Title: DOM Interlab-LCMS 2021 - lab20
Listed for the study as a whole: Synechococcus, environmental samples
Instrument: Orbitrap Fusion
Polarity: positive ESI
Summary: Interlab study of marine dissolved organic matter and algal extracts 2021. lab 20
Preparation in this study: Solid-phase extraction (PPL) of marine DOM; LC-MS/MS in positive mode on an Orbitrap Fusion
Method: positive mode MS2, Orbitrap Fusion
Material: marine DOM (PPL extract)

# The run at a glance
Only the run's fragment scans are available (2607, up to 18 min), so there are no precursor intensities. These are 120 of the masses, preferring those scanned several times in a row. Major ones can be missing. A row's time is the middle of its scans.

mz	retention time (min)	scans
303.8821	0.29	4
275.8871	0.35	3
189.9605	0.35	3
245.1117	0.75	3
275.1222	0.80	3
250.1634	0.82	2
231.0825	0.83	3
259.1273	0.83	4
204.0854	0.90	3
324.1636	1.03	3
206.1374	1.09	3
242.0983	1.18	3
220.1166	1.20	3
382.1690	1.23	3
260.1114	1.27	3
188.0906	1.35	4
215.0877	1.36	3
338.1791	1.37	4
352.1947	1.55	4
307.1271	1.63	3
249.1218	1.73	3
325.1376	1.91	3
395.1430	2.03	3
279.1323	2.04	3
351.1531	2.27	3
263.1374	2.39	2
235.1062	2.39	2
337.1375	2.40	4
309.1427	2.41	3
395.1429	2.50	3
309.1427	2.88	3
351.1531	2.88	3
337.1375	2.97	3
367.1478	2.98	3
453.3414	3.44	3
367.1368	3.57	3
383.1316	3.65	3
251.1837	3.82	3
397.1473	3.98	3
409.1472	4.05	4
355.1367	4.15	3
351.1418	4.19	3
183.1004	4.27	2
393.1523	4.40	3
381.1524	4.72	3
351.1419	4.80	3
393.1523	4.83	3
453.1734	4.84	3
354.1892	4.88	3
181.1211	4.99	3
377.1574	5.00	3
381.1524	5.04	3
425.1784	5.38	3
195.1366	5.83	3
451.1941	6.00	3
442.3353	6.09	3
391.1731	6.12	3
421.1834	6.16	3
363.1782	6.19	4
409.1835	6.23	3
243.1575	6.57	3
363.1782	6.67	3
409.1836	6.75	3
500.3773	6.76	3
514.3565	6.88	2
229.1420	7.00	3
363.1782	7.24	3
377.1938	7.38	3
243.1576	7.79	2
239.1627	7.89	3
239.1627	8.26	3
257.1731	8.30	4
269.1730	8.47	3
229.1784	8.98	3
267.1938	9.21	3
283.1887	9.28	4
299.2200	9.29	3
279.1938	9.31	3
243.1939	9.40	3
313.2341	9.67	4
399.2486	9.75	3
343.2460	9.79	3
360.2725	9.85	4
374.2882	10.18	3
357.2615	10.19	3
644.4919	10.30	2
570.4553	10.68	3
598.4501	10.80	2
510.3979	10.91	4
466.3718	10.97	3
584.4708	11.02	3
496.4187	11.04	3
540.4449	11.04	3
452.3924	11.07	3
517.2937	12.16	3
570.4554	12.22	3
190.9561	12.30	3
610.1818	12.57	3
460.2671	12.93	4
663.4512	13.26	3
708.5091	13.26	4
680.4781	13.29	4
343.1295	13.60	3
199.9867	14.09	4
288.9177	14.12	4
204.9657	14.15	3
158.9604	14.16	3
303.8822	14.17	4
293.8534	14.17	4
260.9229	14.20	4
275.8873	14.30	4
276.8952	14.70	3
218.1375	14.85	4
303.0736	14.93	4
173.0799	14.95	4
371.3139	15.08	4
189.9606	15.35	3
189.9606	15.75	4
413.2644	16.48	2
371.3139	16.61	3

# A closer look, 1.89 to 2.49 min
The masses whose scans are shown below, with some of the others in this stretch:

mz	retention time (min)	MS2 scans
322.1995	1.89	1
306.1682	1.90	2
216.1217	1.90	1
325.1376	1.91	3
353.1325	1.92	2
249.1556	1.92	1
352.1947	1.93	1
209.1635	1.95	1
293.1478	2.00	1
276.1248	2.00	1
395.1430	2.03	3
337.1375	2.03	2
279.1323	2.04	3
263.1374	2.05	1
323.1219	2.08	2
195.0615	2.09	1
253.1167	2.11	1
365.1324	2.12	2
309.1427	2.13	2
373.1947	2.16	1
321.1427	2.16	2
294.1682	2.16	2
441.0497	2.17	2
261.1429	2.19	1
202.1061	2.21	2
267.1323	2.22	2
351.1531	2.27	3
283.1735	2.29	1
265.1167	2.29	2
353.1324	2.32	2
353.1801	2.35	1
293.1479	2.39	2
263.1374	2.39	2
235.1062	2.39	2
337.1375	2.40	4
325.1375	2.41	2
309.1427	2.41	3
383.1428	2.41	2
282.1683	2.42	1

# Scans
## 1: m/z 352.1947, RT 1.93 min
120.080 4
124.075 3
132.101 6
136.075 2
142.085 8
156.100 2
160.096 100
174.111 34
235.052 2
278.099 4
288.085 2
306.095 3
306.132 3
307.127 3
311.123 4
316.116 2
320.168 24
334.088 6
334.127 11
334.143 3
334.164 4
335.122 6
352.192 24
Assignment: C15H30NO8+; most likely C15H29NO8 as [M+H]+. No structure assigned.
Candidates for C15H29NO8 [M+H]+, with the chance of each:
  COC1OC(CO)C(OC2OC(CO)C(C)C(O)C2N)C(O)C1C 0.11
  other 0.89
Peak formulas, by exact mass:
  352.192 precursor
  320.168 C14H26NO7+
  174.111 C8H16NO3+
  160.096 C7H14NO3+
  142.085 C7H12NO2+
  132.101 C6H14NO2+
  120.080 C8H10N+

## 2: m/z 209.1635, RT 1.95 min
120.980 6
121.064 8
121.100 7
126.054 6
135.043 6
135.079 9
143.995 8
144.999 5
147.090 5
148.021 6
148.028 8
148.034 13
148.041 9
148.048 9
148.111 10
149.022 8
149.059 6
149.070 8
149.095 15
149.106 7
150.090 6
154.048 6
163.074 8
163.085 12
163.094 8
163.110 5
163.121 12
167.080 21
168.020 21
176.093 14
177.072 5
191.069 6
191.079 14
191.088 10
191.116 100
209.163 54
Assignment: Tentative composition C12H21N2O+. The call may need more than this one scan.

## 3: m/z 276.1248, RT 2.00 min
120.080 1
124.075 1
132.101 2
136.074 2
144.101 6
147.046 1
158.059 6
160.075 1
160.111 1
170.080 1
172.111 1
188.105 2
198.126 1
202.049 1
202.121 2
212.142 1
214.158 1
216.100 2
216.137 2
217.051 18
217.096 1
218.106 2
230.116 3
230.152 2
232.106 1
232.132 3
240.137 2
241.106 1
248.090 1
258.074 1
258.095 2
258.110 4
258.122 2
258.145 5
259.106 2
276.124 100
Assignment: Candidate ion formulas, none certain: C12H22NO4S+, score 0.51. The first would be C12H21NO4S as [M+H]+. Assuming C12H22NO4S+: peaks explained: 217.051 C9H13O4S+, 188.105 C12H14NO+, 172.111 C12H14N+, 170.080 C8H12NO3+, 160.111 C11H14N+, 160.075 C10H10NO+, 158.059 C10H8NO+, 147.046 C6H11O2S+, 144.101 C7H14NO2+, 136.074 C8H10NO+, 132.101 C6H14NO2+, 124.075 C7H10NO+, 120.080 C8H10N+. Precursor loses C3H9N to 217.051.

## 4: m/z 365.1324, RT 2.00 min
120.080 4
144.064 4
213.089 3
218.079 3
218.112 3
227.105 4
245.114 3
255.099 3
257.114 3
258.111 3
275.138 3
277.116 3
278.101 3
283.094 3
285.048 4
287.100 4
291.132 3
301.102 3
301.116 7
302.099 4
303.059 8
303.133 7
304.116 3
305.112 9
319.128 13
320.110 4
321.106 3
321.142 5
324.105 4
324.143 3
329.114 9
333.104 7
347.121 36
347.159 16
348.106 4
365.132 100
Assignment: Tentative composition C17H21N2O7+. This ion alone may not settle the call.
Peak formulas, by exact mass:
  365.132 precursor
  348.106 C17H18NO7+
  347.121 C17H19N2O6+
  324.105 C15H18NO7+
  321.142 C16H21N2O5+
  321.106 C15H17N2O6+
  320.110 C16H18NO6+
  304.116 C16H18NO5+
  303.059 C14H11N2O6+
  302.099 C16H16NO5+
  301.116 C16H17N2O4+
  291.132 C15H19N2O4+
  287.100 C15H15N2O4+
  285.048 C14H9N2O5+
  278.101 C14H16NO5+
  277.116 C14H17N2O4+
  275.138 C15H19N2O3+
  258.111 C15H16NO3+
  257.114 C16H17O3+
  255.099 C16H15O3+
  245.114 C15H17O3+
  227.105 C15H15O2+
  218.079 C12H12NO3+
  213.089 C14H13O2+
  144.064 C6H10NO3+
  120.080 C8H10N+

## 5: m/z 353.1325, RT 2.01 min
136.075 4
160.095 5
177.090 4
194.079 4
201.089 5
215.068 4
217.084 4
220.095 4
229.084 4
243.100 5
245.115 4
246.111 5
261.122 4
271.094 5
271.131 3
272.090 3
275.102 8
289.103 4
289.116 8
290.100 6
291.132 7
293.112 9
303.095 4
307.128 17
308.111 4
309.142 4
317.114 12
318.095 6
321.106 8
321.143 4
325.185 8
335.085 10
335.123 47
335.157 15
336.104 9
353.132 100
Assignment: Tentative composition C16H21N2O7+.

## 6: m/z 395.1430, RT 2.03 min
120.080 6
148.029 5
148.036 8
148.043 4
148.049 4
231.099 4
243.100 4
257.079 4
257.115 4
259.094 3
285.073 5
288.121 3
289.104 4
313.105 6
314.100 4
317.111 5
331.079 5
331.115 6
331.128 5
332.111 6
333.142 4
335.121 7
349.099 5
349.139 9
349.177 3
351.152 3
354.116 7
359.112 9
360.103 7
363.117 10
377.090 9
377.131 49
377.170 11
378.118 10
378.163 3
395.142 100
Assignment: Tentative composition C18H23N2O8+. A better scan would help confirm this.
Peak formulas, by exact mass:
  395.142 precursor
  377.131 C18H21N2O7+
  363.117 C17H19N2O7+
  354.116 C16H20NO8+
  351.152 C17H23N2O6+
  349.099 C16H17N2O7+
  335.121 C16H19N2O6+
  333.142 C17H21N2O5+
  332.111 C17H18NO6+
  331.079 C17H15O7+
  317.111 C16H17N2O5+
  314.100 C17H16NO5+
  289.104 C16H17O5+
  288.121 C16H18NO4+
  285.073 C16H13O5+
  259.094 C15H15O4+
  257.115 C16H17O3+
  257.079 C15H13O4+
  243.100 C15H15O3+
  231.099 C14H15O3+
  120.080 C8H10N+

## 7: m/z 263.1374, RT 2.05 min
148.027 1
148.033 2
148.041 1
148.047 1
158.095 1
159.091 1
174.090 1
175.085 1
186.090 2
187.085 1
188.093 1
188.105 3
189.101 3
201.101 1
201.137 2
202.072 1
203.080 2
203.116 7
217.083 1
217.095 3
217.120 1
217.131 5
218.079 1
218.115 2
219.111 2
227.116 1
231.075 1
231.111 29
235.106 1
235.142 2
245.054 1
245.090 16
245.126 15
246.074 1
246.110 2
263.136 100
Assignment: C14H19N2O3+; most likely C14H18N2O3 as [M+H]+. No structure assigned.
Peak formulas, by exact mass:
  263.136 precursor
  246.110 C14H16NO3+
  245.126 C14H17N2O2+
  235.142 C13H19N2O2+
  231.111 C13H15N2O2+
  219.111 C12H15N2O2+
  218.115 C13H16NO2+
  217.131 C13H17N2O+
  217.095 C12H13N2O2+
  203.116 C12H15N2O+
  203.080 C11H11N2O2+
  201.137 C13H17N2+
  201.101 C12H13N2O+
  189.101 C11H13N2O+
  188.105 C12H14NO+
  187.085 C11H11N2O+
  186.090 C12H12NO+
  175.085 C10H11N2O+

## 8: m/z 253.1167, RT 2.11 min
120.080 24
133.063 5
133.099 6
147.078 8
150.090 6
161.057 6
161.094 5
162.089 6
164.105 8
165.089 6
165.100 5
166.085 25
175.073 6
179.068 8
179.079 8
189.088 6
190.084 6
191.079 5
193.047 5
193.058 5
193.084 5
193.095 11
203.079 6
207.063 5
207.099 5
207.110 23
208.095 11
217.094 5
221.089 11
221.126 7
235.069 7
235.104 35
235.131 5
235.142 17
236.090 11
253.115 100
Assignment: Tentative composition C12H17N2O4+. A better scan would help confirm this.

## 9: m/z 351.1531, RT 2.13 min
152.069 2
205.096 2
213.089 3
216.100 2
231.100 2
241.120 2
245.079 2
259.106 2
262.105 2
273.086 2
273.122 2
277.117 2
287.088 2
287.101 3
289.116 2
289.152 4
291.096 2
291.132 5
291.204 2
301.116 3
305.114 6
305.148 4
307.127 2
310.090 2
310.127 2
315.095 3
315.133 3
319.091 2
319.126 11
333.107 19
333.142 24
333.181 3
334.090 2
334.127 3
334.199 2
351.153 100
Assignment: Tentative composition C17H23N2O6+.
Peak formulas, by exact mass:
  351.153 precursor
  333.142 C17H21N2O5+
  319.126 C16H19N2O5+
  310.127 C15H20NO6+
  307.127 C15H19N2O5+
  301.116 C16H17N2O4+
  291.132 C15H19N2O4+
  291.096 C14H15N2O5+
  289.152 C16H21N2O3+
  289.116 C15H17N2O4+
  287.101 C15H15N2O4+
  277.117 C14H17N2O4+
  273.122 C15H17N2O3+
  273.086 C14H13N2O4+
  262.105 C14H16NO4+
  259.106 C14H15N2O3+
  245.079 C14H13O4+
  241.120 C16H17O2+
  231.100 C14H15O3+
  216.100 C13H14NO2+
  213.089 C14H13O2+
  205.096 C11H13N2O2+
  152.069 C8H10NO2+

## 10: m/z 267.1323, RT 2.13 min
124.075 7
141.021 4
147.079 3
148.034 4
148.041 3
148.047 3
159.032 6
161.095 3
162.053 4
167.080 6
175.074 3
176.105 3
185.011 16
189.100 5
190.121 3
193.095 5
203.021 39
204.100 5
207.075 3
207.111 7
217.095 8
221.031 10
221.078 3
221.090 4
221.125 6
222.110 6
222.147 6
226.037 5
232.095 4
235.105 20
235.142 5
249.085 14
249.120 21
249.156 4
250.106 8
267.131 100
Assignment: C13H19N2O4+; most likely C13H18N2O4 as [M+H]+. No structure assigned.

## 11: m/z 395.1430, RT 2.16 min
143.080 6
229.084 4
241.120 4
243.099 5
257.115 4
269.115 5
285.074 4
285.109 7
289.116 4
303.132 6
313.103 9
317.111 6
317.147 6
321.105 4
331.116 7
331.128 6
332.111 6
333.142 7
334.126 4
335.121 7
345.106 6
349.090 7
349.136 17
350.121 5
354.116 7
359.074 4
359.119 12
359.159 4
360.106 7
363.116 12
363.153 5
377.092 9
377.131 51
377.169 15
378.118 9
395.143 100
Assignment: Tentative composition C18H23N2O8+. A better scan would help confirm this.
Peak formulas, by exact mass:
  395.143 precursor
  377.131 C18H21N2O7+
  363.116 C17H19N2O7+
  360.106 C18H18NO7+
  354.116 C16H20NO8+
  350.121 C17H20NO7+
  349.136 C17H21N2O6+
  349.090 C17H17O8+
  345.106 C17H17N2O6+
  335.121 C16H19N2O6+
  334.126 C17H20NO6+
  333.142 C17H21N2O5+
  321.105 C15H17N2O6+
  317.147 C17H21N2O4+
  317.111 C16H17N2O5+
  303.132 C16H19N2O4+
  289.116 C15H17N2O4+
  285.109 C17H17O4+
  285.074 C16H13O5+
  269.115 C17H17O3+
  257.115 C16H17O3+
  243.099 C15H15O3+
  241.120 C16H17O2+
  229.084 C14H13O3+
  143.080 C6H11N2O2+

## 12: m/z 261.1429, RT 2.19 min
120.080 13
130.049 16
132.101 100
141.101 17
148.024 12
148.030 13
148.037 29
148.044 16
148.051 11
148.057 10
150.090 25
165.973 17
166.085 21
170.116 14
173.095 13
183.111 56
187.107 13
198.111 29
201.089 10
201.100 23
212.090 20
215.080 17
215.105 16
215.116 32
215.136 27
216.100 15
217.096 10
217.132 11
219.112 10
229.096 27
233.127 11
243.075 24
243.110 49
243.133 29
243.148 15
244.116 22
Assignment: C11H21N2O5+; most likely C11H20N2O5 as [M+H]+. No structure assigned.
Candidates for C11H20N2O5 [M+H]+, with the chance of each:
  gamma-Glu-Ile, CCC(C)C(NC(=O)CCC(N)C(=O)O)C(=O)O 0.15
  2-[[(4S)-4-amino-4-carboxybutanoyl]amino]hexanoic acid, CCCCC(NC(=O)CCC(N)C(=O)O)C(=O)O 0.10
  gamma-Glutamylleucine, CC(C)CC(NC(=O)CCC(N)C(=O)O)C(=O)O 0.08
  6-[[(4S)-4-amino-4-carboxybutanoyl]amino]hexanoic acid, NC(CCC(=O)NCCCCCC(=O)O)C(=O)O 0.05
  Glu-Leu, CC(C)CC(NC(=O)C(N)CCC(=O)O)C(=O)O 0.04
  other 0.58
Peak formulas, by exact mass:
  243.133 C11H19N2O4+
  215.136 C10H19N2O3+
  212.090 C10H14NO4+
  198.111 C10H16NO3+
  183.111 C9H15N2O2+
  170.116 C9H16NO2+
  166.085 C9H12NO2+
  150.090 C9H12NO+
  148.051 C9H8O2+•
  148.037 C8H6NO2+
  148.024 C4H6NO5+
  141.101 C7H13N2O+
  132.101 C6H14NO2+
  130.049 C5H8NO3+
  120.080 C8H10N+

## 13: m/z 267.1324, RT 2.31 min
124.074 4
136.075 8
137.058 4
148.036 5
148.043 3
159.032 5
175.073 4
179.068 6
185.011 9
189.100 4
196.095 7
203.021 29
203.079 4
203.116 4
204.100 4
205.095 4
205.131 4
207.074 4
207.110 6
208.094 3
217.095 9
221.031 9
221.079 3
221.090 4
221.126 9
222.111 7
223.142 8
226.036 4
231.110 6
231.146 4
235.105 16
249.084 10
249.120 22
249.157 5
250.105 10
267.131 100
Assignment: C13H19N2O4+; most likely C13H18N2O4 as [M+H]+. No structure assigned.
Peak formulas, by exact mass:
  267.131 precursor
  250.105 C13H16NO4+
  235.105 C12H15N2O3+
  231.110 C13H15N2O2+
  223.142 C12H19N2O2+
  222.111 C12H16NO3+
  221.126 C12H17N2O2+
  221.090 C11H13N2O3+
  221.079 C12H13O4+
  217.095 C12H13N2O2+
  207.110 C11H15N2O2+
  207.074 C10H11N2O3+
  205.131 C12H17N2O+
  205.095 C11H13N2O2+
  204.100 C12H14NO2+
  203.116 C12H15N2O+
  203.079 C11H11N2O2+
  196.095 C10H14NO3+
  189.100 C11H13N2O+
  179.068 C10H11O3+
  175.073 C11H11O2+
  137.058 C8H9O2+
  136.075 C8H10NO+
  124.074 C7H10NO+

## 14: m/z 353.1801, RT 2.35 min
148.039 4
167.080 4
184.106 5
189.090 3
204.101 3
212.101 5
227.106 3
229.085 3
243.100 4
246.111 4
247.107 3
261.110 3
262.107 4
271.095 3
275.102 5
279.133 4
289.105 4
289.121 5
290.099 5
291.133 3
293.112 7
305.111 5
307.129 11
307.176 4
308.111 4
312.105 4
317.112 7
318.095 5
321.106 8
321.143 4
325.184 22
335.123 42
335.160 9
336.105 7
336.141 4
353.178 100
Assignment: Tentative composition C16H25N4O5+. A better scan would help confirm this.

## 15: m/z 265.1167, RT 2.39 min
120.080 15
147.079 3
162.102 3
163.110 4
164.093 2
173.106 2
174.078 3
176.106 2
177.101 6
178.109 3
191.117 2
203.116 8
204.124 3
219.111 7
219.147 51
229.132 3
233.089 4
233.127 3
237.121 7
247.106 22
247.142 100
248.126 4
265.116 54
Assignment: Tentative composition C13H17N2O4+.

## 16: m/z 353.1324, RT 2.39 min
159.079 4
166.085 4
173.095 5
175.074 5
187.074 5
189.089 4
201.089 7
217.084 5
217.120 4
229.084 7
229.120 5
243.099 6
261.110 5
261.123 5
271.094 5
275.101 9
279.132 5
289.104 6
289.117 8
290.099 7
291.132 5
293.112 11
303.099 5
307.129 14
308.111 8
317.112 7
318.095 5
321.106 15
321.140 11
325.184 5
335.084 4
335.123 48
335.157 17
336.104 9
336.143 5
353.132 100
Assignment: Tentative composition C16H21N2O7+.

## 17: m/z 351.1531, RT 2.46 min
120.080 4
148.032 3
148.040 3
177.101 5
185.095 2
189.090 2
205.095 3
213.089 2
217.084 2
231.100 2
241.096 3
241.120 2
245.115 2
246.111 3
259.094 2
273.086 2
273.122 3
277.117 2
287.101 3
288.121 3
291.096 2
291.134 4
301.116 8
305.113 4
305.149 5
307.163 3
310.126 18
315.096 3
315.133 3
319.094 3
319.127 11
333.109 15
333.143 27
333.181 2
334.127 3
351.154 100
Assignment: Tentative composition C17H23N2O6+.
Peak formulas, by exact mass:
  351.154 precursor
  333.143 C17H21N2O5+
  319.127 C16H19N2O5+
  310.126 C15H20NO6+
  307.163 C16H23N2O4+
  301.116 C16H17N2O4+
  291.096 C14H15N2O5+
  288.121 C16H18NO4+
  287.101 C15H15N2O4+
  277.117 C14H17N2O4+
  273.086 C14H13N2O4+
  259.094 C15H15O4+
  246.111 C14H16NO3+
  245.115 C15H17O3+
  241.120 C16H17O2+
  241.096 C14H13N2O2+
  231.100 C14H15O3+
  217.084 C13H13O3+
  213.089 C14H13O2+
  205.095 C11H13N2O2+
  189.090 C12H13O2+
  185.095 C13H13O+
  177.101 C10H13N2O+
  120.080 C8H10N+

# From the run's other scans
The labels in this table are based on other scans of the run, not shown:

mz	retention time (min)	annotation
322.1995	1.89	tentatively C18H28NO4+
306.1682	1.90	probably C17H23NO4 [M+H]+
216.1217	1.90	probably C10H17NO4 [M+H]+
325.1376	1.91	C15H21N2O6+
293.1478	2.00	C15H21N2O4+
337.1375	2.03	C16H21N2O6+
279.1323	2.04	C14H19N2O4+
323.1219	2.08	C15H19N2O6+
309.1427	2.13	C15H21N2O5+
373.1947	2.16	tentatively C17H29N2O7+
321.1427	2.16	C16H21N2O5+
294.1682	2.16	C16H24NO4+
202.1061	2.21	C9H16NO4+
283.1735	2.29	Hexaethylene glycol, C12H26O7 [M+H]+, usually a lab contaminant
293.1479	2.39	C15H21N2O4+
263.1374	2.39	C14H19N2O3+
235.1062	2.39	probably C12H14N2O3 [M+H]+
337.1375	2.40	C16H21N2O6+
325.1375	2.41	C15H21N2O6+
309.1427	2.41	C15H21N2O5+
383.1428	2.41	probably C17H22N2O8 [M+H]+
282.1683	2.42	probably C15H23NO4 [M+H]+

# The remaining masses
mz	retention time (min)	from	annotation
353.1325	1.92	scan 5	tentatively C16H21N2O7+
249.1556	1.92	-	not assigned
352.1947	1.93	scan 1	probably C15H29NO8 [M+H]+
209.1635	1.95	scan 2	tentatively C12H21N2O+
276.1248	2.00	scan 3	not assigned
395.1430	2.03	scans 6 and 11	tentatively C18H23N2O8+
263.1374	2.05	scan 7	probably C14H18N2O3 [M+H]+
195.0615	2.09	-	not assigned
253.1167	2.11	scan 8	tentatively C12H17N2O4+
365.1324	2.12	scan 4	tentatively C17H21N2O7+
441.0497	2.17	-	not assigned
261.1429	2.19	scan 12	probably C11H20N2O5 [M+H]+
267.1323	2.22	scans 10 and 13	probably C13H18N2O4 [M+H]+
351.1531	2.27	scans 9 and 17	tentatively C17H23N2O6+
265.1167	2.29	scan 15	tentatively C13H17N2O4+
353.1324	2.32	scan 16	tentatively C16H21N2O7+
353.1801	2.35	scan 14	tentatively C16H25N4O5+